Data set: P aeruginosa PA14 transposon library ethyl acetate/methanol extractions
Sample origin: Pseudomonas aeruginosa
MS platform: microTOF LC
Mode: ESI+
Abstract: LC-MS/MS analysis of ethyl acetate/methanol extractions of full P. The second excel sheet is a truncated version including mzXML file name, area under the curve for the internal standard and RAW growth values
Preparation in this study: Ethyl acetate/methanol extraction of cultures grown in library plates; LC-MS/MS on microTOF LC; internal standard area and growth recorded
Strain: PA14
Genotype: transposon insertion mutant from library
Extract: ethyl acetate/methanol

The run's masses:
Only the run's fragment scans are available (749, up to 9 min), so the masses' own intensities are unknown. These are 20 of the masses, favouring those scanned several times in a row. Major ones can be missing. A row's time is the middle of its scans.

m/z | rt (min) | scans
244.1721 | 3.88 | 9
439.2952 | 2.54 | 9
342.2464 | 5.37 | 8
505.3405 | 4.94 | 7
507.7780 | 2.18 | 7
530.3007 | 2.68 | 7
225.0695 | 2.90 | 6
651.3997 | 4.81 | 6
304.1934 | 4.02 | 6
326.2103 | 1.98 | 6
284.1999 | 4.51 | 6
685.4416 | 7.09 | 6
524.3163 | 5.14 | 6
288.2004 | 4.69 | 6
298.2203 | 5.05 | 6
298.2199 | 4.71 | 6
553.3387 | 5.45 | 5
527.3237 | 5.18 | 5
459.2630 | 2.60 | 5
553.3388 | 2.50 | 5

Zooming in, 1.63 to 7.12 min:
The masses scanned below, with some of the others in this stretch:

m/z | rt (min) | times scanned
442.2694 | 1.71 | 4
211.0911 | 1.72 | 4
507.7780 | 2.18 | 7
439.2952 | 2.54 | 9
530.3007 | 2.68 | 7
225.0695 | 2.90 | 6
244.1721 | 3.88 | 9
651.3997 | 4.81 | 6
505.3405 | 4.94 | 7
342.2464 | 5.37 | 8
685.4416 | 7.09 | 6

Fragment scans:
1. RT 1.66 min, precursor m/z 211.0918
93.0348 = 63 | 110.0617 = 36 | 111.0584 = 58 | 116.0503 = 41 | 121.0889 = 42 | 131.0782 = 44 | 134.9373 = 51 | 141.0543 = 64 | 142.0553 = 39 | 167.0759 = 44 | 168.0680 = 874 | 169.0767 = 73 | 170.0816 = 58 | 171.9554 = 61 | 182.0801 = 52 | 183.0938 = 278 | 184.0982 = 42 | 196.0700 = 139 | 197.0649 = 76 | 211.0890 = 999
Tentative composition C10H15N2OS+. Another ion of the same compound would help confirm this.

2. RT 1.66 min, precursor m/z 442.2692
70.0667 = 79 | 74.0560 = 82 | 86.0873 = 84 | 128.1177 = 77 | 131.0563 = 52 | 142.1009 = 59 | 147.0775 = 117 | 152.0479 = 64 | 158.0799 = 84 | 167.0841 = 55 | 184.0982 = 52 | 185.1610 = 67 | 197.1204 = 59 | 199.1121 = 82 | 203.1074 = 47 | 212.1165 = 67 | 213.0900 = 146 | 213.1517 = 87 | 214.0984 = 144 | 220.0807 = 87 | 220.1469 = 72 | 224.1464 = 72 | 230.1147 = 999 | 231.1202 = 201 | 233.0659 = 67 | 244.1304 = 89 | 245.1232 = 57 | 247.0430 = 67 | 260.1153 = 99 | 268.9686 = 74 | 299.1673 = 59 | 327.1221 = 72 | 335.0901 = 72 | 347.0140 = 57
Tentative composition C20H36N5O6+. This scan alone may not settle the call. (p = 0.82).
Possible structures for C20H35N5O6 [M+H]+ (probability):
- CCC(C)C(N)C(=O)NC(C(=O)N1CCCC1C(=O)NC(CC(N)=O)C(=O)O)C(C)C (in silico) 0.07
- CC(C)CC(N)C(=O)NC(C(=O)N1CCCC1C(=O)NC(CC(N)=O)C(=O)O)C(C)C (in silico) 0.03
- something else 0.90
Annotated peaks:
- 260.1153 C11H18NO6+ (C9H18N4 lost)
- 245.1232 C9H17N4O4+ (C11H19NO2 lost)
- 244.1304 C10H18N3O4+ (C10H18N2O2 lost)
- 233.0659 C10H9N4O3+
- 214.0984 C12H12N3O+
- 213.0900 C14H13O2+
- 203.1074 C13H15O2+
- 199.1121 C14H15O+
- 184.0982 C9H14NO3+
- 167.0841 C13H11+
- 152.0479 C11H6N+
- 147.0775 C5H11N2O3+
- 128.1177 C6H14N3+
- 70.0667 C4H8N+

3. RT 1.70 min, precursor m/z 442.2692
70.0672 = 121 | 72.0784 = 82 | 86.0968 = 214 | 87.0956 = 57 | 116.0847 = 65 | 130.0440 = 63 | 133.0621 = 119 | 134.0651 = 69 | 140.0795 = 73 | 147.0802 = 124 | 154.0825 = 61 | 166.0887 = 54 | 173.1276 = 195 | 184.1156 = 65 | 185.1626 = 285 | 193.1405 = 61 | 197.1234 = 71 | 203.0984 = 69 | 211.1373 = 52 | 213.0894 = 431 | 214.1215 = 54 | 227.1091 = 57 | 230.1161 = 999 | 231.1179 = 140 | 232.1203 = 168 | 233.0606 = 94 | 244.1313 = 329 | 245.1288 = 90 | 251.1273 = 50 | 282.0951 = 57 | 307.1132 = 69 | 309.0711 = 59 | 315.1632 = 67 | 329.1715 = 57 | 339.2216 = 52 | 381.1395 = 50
Likely formula C20H35N5O6 ([M+H]+, ion C20H36N5O6+). (p = 0.81).
Possible structures for C20H35N5O6 [M+H]+ (probability):
- CCC(C)C(N)C(=O)NC(C(=O)N1CCCC1C(=O)NC(CC(N)=O)C(=O)O)C(C)C (in silico) 0.06
- CC(C)CC(N)C(=O)NC(C(=O)N1CCCC1C(=O)NC(CC(N)=O)C(=O)O)C(C)C (in silico) 0.04
- something else 0.90
Annotated peaks:
- 339.2216 C13H31N4O6+ (C7H5N lost)
- 329.1715 C15H25N2O6+ (C5H11N3 lost)
- 315.1632 C13H23N4O5+ (C7H13NO lost)
- 282.0951 C13H16NO6+ (C7H20N4 lost)
- 251.1273 C14H19O4+ (C6H17N5O2 lost)
- 244.1313 C10H18N3O4+ (C10H18N2O2 lost)
- 233.0606 C16H9O2+
- 227.1091 C15H15O2+
- 214.1215 C14H16NO+
- 197.1234 C5H17N4O4+
- 173.1276 C8H17N2O2+
- 154.0825 C3H12N3O4+
- 147.0802 C10H11O+
- 133.0621 C4H9N2O3+
- 86.0968 C5H12N+

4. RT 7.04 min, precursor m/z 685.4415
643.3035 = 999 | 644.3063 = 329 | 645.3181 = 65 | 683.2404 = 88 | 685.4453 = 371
Tentative composition C42H63NaO4P+. Another ion of the same compound would help confirm this. Much of the strong signal is not assigned to this ion.

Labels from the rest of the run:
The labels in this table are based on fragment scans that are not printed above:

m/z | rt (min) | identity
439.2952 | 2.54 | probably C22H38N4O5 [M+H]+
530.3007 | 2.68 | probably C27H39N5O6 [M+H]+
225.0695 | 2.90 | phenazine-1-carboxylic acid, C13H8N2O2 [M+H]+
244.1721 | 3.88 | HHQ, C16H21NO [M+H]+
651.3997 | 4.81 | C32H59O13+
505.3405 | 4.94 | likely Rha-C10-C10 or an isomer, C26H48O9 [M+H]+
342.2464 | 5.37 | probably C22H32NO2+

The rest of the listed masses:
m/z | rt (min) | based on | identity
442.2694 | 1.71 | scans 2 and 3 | probably C20H35N5O6 [M+H]+
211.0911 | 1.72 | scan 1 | tentatively C10H15N2OS+
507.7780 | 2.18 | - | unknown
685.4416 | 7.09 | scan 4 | tentatively C42H63NaO4P+ (the spectrum may be mixed)